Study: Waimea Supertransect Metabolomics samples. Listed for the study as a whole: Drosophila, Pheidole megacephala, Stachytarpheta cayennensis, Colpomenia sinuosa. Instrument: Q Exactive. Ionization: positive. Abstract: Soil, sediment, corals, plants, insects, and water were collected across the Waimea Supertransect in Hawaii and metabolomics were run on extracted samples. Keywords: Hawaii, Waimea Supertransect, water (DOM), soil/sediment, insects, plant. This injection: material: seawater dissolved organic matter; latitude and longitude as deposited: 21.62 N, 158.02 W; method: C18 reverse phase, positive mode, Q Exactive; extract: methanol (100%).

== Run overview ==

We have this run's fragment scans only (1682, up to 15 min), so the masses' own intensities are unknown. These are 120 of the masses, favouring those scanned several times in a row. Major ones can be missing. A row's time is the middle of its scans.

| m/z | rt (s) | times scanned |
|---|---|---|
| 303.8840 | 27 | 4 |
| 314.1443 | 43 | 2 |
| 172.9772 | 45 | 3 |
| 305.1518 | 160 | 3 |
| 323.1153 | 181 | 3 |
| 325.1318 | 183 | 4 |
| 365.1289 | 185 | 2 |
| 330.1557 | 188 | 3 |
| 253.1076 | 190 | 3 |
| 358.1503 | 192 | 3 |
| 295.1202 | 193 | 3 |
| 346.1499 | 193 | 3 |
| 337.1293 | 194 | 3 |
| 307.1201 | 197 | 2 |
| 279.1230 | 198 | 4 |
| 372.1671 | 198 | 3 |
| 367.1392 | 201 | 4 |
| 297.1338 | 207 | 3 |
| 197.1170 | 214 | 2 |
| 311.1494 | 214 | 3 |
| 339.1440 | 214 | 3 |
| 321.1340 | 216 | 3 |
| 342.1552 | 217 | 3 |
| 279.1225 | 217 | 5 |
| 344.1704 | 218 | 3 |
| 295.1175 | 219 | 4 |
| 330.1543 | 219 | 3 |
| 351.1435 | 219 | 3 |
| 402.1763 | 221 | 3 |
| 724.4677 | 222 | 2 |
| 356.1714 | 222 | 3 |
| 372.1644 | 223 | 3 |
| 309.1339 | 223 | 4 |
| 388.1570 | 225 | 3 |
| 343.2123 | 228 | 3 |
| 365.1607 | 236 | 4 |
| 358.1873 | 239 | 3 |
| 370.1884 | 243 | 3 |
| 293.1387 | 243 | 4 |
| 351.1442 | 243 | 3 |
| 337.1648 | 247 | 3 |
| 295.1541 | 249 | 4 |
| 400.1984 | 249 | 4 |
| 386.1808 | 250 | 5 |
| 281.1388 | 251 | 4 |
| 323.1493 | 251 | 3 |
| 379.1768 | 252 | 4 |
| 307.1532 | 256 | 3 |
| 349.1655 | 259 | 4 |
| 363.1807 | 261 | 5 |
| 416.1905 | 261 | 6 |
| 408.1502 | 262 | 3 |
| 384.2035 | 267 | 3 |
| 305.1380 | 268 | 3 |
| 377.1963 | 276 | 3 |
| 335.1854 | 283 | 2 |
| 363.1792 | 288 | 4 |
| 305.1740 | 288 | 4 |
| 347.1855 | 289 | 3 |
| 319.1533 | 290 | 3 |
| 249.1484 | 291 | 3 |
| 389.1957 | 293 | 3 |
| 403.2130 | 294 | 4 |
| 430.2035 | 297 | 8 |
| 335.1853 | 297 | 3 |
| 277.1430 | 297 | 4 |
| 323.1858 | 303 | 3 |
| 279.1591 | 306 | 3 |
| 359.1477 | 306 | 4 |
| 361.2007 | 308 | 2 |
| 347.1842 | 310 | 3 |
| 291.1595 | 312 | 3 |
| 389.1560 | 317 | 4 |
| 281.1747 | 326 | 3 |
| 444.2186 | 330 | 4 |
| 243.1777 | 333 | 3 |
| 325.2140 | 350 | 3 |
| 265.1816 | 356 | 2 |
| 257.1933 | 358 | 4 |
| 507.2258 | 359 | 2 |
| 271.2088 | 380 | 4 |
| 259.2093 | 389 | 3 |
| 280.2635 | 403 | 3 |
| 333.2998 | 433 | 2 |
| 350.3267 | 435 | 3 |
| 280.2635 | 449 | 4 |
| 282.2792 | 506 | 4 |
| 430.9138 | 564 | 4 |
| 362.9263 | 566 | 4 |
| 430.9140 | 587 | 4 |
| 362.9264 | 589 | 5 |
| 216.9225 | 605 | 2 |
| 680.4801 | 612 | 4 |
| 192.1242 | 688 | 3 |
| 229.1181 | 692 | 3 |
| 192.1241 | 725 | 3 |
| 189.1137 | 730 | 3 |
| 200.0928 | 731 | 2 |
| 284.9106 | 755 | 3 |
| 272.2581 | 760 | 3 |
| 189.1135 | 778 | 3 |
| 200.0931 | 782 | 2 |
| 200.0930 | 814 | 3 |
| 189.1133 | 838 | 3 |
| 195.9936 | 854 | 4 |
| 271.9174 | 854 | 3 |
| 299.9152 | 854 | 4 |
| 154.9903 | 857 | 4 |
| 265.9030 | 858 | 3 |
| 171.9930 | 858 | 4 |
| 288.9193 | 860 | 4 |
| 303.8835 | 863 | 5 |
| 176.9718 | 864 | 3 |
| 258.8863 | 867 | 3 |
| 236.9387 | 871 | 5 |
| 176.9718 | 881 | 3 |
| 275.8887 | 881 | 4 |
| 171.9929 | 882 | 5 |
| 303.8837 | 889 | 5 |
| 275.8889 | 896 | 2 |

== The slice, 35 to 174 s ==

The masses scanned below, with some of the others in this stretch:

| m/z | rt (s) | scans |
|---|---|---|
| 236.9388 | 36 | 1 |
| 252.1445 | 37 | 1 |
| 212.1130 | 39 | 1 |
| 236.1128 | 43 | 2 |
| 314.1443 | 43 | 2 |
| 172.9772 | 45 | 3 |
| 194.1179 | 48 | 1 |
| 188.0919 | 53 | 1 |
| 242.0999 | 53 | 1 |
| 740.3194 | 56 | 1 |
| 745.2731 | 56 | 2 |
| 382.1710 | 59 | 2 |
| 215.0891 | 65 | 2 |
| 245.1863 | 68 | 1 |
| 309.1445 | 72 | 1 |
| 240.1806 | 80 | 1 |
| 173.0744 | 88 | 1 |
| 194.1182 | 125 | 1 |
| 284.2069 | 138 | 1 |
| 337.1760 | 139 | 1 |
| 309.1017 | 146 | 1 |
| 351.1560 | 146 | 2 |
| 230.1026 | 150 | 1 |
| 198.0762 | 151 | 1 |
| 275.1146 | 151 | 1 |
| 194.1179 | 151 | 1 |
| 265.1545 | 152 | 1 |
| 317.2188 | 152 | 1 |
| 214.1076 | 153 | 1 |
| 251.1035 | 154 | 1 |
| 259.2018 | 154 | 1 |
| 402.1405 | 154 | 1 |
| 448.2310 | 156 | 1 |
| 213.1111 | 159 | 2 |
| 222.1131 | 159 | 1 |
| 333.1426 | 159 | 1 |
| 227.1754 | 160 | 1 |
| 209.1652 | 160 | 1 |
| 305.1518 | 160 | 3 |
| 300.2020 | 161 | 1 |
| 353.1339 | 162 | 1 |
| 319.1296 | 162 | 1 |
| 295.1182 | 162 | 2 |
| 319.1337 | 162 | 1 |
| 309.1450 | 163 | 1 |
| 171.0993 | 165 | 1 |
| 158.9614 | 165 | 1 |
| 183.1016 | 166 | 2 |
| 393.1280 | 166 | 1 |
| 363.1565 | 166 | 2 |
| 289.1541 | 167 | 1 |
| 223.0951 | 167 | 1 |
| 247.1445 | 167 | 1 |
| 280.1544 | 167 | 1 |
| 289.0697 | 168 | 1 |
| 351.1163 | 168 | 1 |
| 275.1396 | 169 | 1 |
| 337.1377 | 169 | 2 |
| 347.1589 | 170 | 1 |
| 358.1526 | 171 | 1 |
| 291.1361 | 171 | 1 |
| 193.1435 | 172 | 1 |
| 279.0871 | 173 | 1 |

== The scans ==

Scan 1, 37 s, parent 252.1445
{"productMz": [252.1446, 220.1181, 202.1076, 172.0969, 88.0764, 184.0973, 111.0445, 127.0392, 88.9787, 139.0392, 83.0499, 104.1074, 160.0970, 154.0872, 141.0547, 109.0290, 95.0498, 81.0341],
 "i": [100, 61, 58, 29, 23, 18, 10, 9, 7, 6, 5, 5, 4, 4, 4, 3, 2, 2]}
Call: Level 3: related to the [M+H]+ ion of a known compound, CC(O)CNC(C=O)C(O)C(O)C(O)CO, with +CH2 (+14.0157 Da). (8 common, 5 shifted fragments) So [M+H]+ of C10H21NO6. Treat the relationship as a lead only.
Peak formulas, by exact mass: 81.0341: C5H5O+ | 88.0764: C4H10NO+ loss of C6H12O5 | 95.0498: C6H7O+ | 111.0445: C6H7O2+ | 127.0392: C6H7O3+ | 141.0547: C7H9O3+ | 154.0872: C8H12NO2+ | 172.0969: C8H14NO3+ | 184.0973: C9H14NO3+ | 202.1076: C9H16NO4+ | 220.1181: C9H18NO5+ loss of CH4O | 252.1446: C10H22NO6+ (precursor)

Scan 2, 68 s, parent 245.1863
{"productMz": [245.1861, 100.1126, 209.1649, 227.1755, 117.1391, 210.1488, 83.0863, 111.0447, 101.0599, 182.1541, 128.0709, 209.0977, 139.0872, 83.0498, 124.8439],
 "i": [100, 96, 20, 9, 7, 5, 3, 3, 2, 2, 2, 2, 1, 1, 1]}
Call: Likely formula C12H24N2O3 ([M+H]+, ion C12H25N2O3+).
Peak formulas, by exact mass: 100.1126: C6H14N+ loss of C6H11NO3 | 117.1391: C6H17N2+ loss of C6H8O3 | 209.1649: C12H21N2O+ loss of 2 H2O | 210.1488: C12H20NO2+ loss of H2O + NH3 | 227.1755: C12H23N2O2+ loss of H2O | 245.1861: C12H25N2O3+ (precursor)
Ranked candidates for C12H24N2O3 [M+H]+: 6-(6-aminohexylamino)-6-oxohexanoic acid, NCCCCCCNC(=O)CCCCC(=O)O (in silico) (0.22) | none of these (0.78)

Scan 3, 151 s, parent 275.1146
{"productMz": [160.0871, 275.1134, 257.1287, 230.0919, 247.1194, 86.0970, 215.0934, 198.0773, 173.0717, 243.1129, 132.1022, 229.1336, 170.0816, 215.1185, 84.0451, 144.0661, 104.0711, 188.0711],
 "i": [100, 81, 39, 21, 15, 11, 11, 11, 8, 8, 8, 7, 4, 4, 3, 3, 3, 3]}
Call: Neutral losses: CO to 247.1194, C2H4O2 to 215.0934. Fragments with one fitting formula: 86.0970 C5H12N+. No formula scored well. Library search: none.

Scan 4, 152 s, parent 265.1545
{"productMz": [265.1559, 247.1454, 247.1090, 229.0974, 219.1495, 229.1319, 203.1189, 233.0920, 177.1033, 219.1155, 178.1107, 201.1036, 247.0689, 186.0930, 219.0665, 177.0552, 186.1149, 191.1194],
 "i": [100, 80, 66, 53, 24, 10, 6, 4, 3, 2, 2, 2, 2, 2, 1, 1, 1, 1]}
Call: The ion is C14H21N2O3+.

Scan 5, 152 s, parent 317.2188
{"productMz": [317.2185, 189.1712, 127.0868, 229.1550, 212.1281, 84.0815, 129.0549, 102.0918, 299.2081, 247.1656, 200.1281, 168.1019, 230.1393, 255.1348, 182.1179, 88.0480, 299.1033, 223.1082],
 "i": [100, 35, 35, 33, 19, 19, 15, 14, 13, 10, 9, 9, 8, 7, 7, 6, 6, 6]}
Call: Neutral losses: H2O to 299.2081. Ranked ion formulas (unconfirmed): C14H29N4O4+, score 0.78. Top candidate: [M+H]+ of C14H28N4O4. Assuming C14H29N4O4+: assigned product ions: 299.2081 C14H27N4O3+, 247.1656 C11H23N2O4+, 230.1393 C11H20NO4+, 229.1550 C11H21N2O3+, 212.1281 C11H18NO3+, 200.1281 C10H18NO3+, 189.1712 C8H21N4O+, 182.1179 C10H16NO2+, 168.1019 C9H14NO2+, 129.0549 C6H9O3+, 127.0868 C6H11N2O+, 102.0918 C5H12NO+, 84.0815 C5H10N+. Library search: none.

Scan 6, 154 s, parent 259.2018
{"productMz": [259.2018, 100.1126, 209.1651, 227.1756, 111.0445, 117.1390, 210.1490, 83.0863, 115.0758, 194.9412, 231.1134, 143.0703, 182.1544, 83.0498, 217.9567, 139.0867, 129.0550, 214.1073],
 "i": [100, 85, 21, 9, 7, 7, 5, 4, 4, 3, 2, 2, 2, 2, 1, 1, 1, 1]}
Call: [M+H]+ of C13H26N2O3; a weak lead is 7-(6-aminohexylamino)-7-oxoheptanoic acid, NCCCCCCNC(=O)CCCCCC(=O)O or something close to it. Likely class: Fatty Acyls.
Peak formulas, by exact mass: 83.0863: C6H11+ loss of C7H16N2O3 | 100.1126: C6H14N+ loss of C7H13NO3 | 111.0445: C6H7O2+ | 115.0758: C6H11O2+ loss of C7H16N2O | 117.1390: C6H17N2+ loss of C7H10O3 | 209.1651: C12H21N2O+ | 210.1490: C12H20NO2+ | 227.1756: C12H23N2O2+ loss of CH4O | 259.2018: C13H27N2O3+ (precursor)
Ranked candidates for C13H26N2O3 [M+H]+: 7-(6-aminohexylamino)-7-oxoheptanoic acid, NCCCCCCNC(=O)CCCCCC(=O)O (0.35) | methyl 6-(6-aminohexylamino)-6-oxohexanoate, COC(=O)CCCCC(=O)NCCCCCCN (0.12) | none of these (0.53)

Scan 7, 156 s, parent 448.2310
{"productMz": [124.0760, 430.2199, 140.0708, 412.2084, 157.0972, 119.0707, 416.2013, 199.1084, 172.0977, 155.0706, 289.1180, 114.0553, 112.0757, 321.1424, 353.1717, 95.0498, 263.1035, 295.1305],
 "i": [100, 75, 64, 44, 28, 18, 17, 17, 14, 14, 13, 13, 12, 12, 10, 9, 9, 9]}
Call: Neutral losses: H2O to 430.2199. Fragments with one fitting formula: 119.0707 C5H11O3+, 114.0553 C5H8NO2+. Ranked ion formulas (unconfirmed): C19H34N3O9+, score 0.23. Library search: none.

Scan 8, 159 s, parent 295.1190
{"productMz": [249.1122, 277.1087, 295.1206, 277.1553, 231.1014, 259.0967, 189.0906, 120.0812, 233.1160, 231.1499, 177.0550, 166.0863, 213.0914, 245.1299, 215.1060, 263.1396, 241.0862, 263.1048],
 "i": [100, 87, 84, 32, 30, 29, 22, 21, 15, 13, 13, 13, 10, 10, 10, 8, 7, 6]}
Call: Neutral losses: H2O to 277.1087. Fragments with one fitting formula: 120.0812 C8H10N+. Possible markers: 120.0812 (phenylalanine immonium). No formula scored well. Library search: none.

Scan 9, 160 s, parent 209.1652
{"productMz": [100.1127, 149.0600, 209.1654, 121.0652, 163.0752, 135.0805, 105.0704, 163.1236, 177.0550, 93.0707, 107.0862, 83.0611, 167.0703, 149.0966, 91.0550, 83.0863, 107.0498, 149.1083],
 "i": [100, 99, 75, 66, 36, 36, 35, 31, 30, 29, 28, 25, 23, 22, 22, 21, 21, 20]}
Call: The ion is C12H21N2O+. This scan alone may not settle the call.
Peak formulas, by exact mass: 83.0611: C4H7N2+ loss of C8H14O | 83.0863: C6H11+ loss of C6H10N2O | 91.0550: C7H7+ loss of C5H14N2O | 93.0707: C7H9+ loss of C5H12N2O | 100.1127: C6H14N+ loss of C6H7NO | 105.0704: C8H9+ loss of C4H12N2O | 107.0498: C7H7O+ loss of C5H14N2 | 107.0862: C8H11+ loss of C4H10N2O | 121.0652: C8H9O+ loss of C4H12N2 | 135.0805: C9H11O+ loss of C3H10N2 | 149.0966: C10H13O+ loss of C2H8N2 | 149.1083: C9H13N2+ loss of C3H8O | 163.1236: C10H15N2+ loss of C2H6O | 209.1654: C12H21N2O+ (precursor)

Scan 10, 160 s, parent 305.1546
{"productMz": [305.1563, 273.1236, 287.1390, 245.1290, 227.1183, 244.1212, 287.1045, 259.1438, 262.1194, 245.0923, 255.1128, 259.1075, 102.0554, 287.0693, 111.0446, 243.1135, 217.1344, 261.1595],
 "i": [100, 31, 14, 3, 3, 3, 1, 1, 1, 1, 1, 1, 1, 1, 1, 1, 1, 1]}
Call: Tentative composition C12H26NaO7+. Another ion of the same compound would help confirm this.

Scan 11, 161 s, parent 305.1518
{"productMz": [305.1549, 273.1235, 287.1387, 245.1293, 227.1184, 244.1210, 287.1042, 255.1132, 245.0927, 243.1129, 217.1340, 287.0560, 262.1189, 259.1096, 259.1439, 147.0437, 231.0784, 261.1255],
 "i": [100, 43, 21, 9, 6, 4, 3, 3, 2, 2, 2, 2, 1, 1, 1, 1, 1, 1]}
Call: Ranked ion formulas (unconfirmed): C16H21N2O4+, score 0.44. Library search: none.

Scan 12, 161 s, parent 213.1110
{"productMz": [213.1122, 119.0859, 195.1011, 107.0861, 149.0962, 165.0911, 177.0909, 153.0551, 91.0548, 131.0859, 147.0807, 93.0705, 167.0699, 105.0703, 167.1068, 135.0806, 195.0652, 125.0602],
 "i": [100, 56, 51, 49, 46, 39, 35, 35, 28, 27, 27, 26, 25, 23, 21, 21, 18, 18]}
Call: Likely formula C11H16O4 ([M+H]+, ion C11H17O4+).
Peak formulas, by exact mass: 91.0548: C7H7+ loss of C4H10O4 | 93.0705: C7H9+ loss of C4H8O4 | 105.0703: C8H9+ loss of C3H8O4 | 107.0861: C8H11+ loss of C3H6O4 | 119.0859: C9H11+ loss of C2H6O4 | 125.0602: C7H9O2+ loss of C4H8O2 | 131.0859: C10H11+ | 135.0806: C9H11O+ loss of C2H6O3 | 147.0807: C10H11O+ | 149.0962: C10H13O+ loss of CH2O2 + H2O | 153.0551: C8H9O3+ loss of C3H8O | 165.0911: C10H13O2+ loss of CH4O2 | 167.0699: C9H11O3+ loss of C2H6O | 167.1068: C10H15O2+ loss of CH2O2 | 177.0909: C11H13O2+ loss of 2 H2O | 195.1011: C11H15O3+ loss of H2O | 213.1122: C11H17O4+ (precursor)

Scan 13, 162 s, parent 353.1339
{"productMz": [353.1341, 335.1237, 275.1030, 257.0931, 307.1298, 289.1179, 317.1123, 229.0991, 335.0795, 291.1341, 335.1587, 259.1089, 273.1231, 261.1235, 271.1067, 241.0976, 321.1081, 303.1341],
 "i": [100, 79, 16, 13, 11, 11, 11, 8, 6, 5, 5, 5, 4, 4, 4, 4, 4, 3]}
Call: Tentative composition C16H21N2O7+.
Peak formulas, by exact mass: 229.0991: C13H13N2O2+ loss of C3H8O5 | 241.0976: C14H13N2O2+ | 257.0931: C14H13N2O3+ | 259.1089: C14H15N2O3+ loss of C2H6O4 | 261.1235: C14H17N2O3+ loss of C2H4O4 | 271.1067: C15H15N2O3+ | 273.1231: C15H17N2O3+ loss of CH4O4 | 275.1030: C14H15N2O4+ loss of C2H6O3 | 289.1179: C15H17N2O4+ loss of CH2O2 + H2O | 291.1341: C15H19N2O4+ loss of CH2O3 | 307.1298: C15H19N2O5+ loss of CH2O2 | 317.1123: C16H17N2O5+ loss of 2 H2O | 321.1081: C15H17N2O6+ loss of CH4O | 335.1237: C16H19N2O6+ loss of H2O | 353.1341: C16H21N2O7+ (precursor)

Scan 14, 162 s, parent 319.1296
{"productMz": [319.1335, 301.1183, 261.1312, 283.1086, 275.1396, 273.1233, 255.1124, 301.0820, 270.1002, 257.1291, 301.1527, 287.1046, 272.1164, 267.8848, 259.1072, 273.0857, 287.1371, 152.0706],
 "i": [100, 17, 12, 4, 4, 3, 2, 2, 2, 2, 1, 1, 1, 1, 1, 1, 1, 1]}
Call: Neutral losses: H2O to 301.1183, 2 H2O to 283.1086, CO2 to 275.1396, CH2O2 to 273.1233. No formula scored well. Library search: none.

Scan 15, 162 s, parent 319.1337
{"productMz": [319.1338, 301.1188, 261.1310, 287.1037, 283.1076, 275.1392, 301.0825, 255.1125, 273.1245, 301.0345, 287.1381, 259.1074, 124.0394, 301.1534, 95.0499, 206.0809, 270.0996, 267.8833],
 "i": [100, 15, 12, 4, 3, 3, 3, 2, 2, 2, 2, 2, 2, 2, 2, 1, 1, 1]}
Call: Fragments with one fitting formula: 95.0499 C6H7O+. No formula scored well. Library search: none.

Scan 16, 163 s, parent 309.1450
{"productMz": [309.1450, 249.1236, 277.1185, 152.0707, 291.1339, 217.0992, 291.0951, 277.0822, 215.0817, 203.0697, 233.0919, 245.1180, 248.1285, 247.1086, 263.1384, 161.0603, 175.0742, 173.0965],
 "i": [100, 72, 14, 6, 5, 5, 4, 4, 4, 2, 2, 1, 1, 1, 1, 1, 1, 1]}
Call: Likely formula C15H20N2O5 ([M+H]+, ion C15H21N2O5+).
Peak formulas, by exact mass: 152.0707: C8H10NO2+ loss of C7H11NO3 | 215.0817: C12H11N2O2+ | 217.0992: C12H13N2O2+ loss of C3H8O3 | 249.1236: C13H17N2O3+ loss of C2H4O2 | 277.1185: C14H17N2O4+ loss of CH4O | 291.1339: C15H19N2O4+ loss of H2O | 309.1450: C15H21N2O5+ (precursor)

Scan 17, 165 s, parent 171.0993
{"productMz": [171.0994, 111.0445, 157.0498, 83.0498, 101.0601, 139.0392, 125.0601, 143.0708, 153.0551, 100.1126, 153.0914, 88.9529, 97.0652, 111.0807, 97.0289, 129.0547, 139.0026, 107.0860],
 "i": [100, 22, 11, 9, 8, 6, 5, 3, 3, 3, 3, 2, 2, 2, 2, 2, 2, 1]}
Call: No formula scored well. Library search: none.

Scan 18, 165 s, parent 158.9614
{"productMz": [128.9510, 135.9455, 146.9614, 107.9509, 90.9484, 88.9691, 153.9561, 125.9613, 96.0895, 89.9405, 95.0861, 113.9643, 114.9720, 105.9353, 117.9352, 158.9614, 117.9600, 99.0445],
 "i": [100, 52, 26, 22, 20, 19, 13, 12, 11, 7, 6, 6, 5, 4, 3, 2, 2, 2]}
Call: Reads as salt cluster ion.

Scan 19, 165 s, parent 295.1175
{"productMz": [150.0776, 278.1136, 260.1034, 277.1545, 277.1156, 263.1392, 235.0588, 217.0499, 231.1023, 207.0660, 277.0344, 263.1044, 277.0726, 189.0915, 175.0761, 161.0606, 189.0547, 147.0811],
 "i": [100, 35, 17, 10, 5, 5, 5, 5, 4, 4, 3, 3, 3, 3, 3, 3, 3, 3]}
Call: Tentative composition C15H19O6+. This scan alone may not settle the call.

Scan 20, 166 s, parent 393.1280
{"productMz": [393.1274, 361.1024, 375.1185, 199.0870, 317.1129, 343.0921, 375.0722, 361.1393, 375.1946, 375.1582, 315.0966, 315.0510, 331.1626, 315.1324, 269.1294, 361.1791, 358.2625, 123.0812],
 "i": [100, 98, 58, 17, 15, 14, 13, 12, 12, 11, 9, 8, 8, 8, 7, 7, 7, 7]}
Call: Tentative composition C16H22N2NaO8+. Another ion of the same compound would help confirm this.
Peak formulas, by exact mass: 123.0812: C8H11O+ | 199.0870: C12H11N2O+ | 315.1324: C15H20N2NaO4+ loss of CH2O4 | 361.1024: C15H18N2NaO7+ loss of CH4O | 375.1185: C16H20N2NaO7+ loss of H2O | 393.1274: C16H22N2NaO8+ (precursor)

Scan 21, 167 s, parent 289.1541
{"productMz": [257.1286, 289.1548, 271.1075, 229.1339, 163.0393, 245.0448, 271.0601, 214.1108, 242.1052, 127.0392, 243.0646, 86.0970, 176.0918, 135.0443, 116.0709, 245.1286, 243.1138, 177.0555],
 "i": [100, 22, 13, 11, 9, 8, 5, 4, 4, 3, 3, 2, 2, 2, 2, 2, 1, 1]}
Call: Likely formula C16H20N2O3 ([M+H]+, ion C16H21N2O3+).
Peak formulas, by exact mass: 163.0393: C9H7O3+ loss of C7H14N2 | 229.1339: C14H17N2O+ loss of C2H4O2 | 257.1286: C15H17N2O2+ loss of CH4O | 289.1548: C16H21N2O3+ (precursor)
Ranked candidates for C16H20N2O3 [M+H]+: COC(=O)c1ccc(C)cc1C1=NC(C)(C(C)C)C(=O)N1 (0.29) | Rollipyrrole, C=CC1=C(C)C(=O)NC1(C=C1NC(=O)C(CC)=C1C)OC (0.05) | Imazamethabenz methyl (meta), COC(=O)c1cc(C)ccc1C1=NC(C)(C(C)C)C(=O)N1 (0.04) | CCC1=C(C)C(=O)NC1=Cc1[nH]c(C)c(C(=O)OC)c1C (0.04) | none of these (0.58)

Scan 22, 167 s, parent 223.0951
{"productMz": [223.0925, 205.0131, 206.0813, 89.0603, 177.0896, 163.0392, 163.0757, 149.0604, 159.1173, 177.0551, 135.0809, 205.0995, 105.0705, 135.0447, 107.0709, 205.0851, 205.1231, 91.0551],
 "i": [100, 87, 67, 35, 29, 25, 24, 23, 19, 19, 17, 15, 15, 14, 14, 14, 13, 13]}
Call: Neutral losses: H2O to 205.0851, CH2O2 to 177.0896. Fragments with one fitting formula: 107.0709 C4H11O3+, 89.0603 C4H9O2+. Possible markers: 89.0603 (polyethylene glycol unit). No formula scored well. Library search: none.

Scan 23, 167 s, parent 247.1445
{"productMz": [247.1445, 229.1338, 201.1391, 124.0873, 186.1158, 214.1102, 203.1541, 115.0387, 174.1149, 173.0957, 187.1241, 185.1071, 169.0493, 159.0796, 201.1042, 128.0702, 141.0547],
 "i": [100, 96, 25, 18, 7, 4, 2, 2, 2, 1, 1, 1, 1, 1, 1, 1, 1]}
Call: The ion is C14H19N2O2+.
Peak formulas, by exact mass: 201.1391: C13H17N2+ loss of CH2O2 | 229.1338: C14H17N2O+ loss of H2O | 247.1445: C14H19N2O2+ (precursor)

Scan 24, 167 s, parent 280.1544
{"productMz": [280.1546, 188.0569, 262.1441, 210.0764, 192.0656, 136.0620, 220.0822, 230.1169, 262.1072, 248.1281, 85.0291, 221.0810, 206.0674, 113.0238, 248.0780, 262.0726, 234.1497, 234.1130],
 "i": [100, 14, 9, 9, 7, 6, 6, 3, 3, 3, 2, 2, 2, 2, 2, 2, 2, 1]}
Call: The ion is C15H22NO4+. This scan alone may not settle the call.
Peak formulas, by exact mass: 85.0291: C4H5O2+ loss of C11H17NO2 | 113.0238: C5H5O3+ loss of C10H17NO | 192.0656: C10H10NO3+ loss of C5H12O | 210.0764: C10H12NO4+ loss of C5H10 | 221.0810: C12H13O4+ loss of C3H9N | 230.1169: C14H16NO2+ | 234.1130: C13H16NO3+ loss of C2H6O | 234.1497: C14H20NO2+ loss of CH2O2 | 248.1281: C14H18NO3+ loss of CH4O | 262.1441: C15H20NO3+ loss of H2O | 280.1546: C15H22NO4+ (precursor)

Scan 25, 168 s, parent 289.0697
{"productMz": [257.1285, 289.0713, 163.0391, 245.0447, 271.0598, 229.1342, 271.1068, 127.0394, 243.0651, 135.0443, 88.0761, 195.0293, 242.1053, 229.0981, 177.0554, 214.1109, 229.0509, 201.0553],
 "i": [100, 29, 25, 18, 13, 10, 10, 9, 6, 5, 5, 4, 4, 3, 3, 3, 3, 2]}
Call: Likely formula C15H12O6 ([M+H]+, ion C15H13O6+).

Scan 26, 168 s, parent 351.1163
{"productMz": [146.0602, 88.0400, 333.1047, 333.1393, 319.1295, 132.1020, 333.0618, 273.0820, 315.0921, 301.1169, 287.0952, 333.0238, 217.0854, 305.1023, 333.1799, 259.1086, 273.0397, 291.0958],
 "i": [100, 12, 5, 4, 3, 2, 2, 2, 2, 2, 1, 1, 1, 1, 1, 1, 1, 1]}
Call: Ranked ion formulas (unconfirmed): C20H19N2O2S+, score 0.61; C14H20N2NaO7+, score 0.29. Top candidate: [M+H]+ of C20H18N2O2S. Assuming C20H19N2O2S+: assigned ions: 333.1047 C20H17N2OS+, 146.0602 C9H8NO+, 88.0400 C3H6NO2+. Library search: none.

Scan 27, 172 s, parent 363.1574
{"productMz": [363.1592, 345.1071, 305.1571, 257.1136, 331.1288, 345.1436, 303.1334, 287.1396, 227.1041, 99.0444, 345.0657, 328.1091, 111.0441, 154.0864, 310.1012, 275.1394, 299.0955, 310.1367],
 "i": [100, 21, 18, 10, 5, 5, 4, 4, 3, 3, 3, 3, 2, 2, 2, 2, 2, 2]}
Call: No formula scored well. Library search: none.

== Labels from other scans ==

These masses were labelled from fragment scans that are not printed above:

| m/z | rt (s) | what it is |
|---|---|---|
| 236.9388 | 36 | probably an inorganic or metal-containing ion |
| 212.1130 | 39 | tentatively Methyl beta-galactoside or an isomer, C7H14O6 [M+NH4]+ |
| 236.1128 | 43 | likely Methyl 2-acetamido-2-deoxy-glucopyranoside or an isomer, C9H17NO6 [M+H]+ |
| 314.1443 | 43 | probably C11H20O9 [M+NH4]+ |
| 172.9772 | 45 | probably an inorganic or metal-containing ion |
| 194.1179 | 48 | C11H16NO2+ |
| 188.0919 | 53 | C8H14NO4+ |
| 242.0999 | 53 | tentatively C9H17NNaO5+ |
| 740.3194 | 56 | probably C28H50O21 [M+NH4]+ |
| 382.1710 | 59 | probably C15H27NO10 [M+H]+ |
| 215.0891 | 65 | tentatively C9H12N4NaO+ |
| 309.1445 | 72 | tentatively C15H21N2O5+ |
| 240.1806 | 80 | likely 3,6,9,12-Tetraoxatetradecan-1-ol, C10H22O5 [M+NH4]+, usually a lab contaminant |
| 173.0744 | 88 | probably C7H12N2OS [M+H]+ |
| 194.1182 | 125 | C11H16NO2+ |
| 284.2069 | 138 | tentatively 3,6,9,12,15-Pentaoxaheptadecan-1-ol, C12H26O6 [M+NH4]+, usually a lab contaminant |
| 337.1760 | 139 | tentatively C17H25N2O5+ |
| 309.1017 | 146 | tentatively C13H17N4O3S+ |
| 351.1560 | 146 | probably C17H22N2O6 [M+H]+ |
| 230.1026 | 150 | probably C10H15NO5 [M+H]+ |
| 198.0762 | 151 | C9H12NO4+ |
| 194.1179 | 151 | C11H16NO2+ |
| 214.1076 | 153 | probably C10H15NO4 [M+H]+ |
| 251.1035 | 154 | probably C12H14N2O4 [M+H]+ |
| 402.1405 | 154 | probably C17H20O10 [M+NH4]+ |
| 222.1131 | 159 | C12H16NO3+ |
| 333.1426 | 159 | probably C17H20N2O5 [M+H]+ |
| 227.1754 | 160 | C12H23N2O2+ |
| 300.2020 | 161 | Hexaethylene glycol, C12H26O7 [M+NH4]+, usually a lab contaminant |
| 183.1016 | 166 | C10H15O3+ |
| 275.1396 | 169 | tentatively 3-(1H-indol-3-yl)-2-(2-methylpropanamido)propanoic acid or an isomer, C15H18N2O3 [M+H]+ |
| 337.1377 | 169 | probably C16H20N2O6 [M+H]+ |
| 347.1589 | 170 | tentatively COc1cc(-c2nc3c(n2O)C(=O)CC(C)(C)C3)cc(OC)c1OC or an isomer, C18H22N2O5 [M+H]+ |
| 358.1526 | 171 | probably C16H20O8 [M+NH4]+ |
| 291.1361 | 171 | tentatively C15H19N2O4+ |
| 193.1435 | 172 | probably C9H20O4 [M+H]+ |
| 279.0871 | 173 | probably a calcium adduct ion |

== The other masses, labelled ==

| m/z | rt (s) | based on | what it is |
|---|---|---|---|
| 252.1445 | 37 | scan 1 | probably C10H21NO6 [M+H]+ |
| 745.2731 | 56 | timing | probably [M+Na]+ of the molecule that gives 740.3194 (C28H50O21) |
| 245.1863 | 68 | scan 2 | probably C12H24N2O3 [M+H]+ |
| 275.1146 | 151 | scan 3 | unknown |
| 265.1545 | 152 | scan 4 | probably C14H21N2O3+ |
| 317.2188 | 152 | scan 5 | unknown |
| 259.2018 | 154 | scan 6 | tentatively 7-(6-aminohexylamino)-7-oxoheptanoic acid or an isomer, C13H26N2O3 [M+H]+, usually a lab contaminant |
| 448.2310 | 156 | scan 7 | unknown |
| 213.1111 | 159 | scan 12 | probably C11H16O4 [M+H]+ |
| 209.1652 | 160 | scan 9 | probably C12H21N2O+ |
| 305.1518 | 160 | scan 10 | tentatively C12H26NaO7+ |
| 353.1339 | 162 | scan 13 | tentatively C16H21N2O7+ |
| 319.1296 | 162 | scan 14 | unknown |
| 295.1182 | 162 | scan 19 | tentatively C15H19O6+ |
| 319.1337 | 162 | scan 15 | unknown |
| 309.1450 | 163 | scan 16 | probably C15H20N2O5 [M+H]+ |
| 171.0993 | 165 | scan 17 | unknown |
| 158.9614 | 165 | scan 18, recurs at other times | probably a salt cluster ion (perhaps background, or a peak's tail) |
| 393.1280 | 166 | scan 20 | tentatively C16H22N2NaO8+ |
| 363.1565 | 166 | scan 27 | unknown |
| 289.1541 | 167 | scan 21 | probably C16H20N2O3 [M+H]+ |
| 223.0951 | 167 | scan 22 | unknown |
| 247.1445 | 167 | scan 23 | C14H19N2O2+ |
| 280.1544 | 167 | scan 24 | probably C15H22NO4+ |
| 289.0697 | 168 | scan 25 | probably C15H12O6 [M+H]+ |
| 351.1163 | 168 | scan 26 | unknown |

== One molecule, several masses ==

- At 56 s, 2 masses probably come from one molecule, C28H50O21: 740.3194 [M+NH4]+ and 745.2731 [M+Na]+.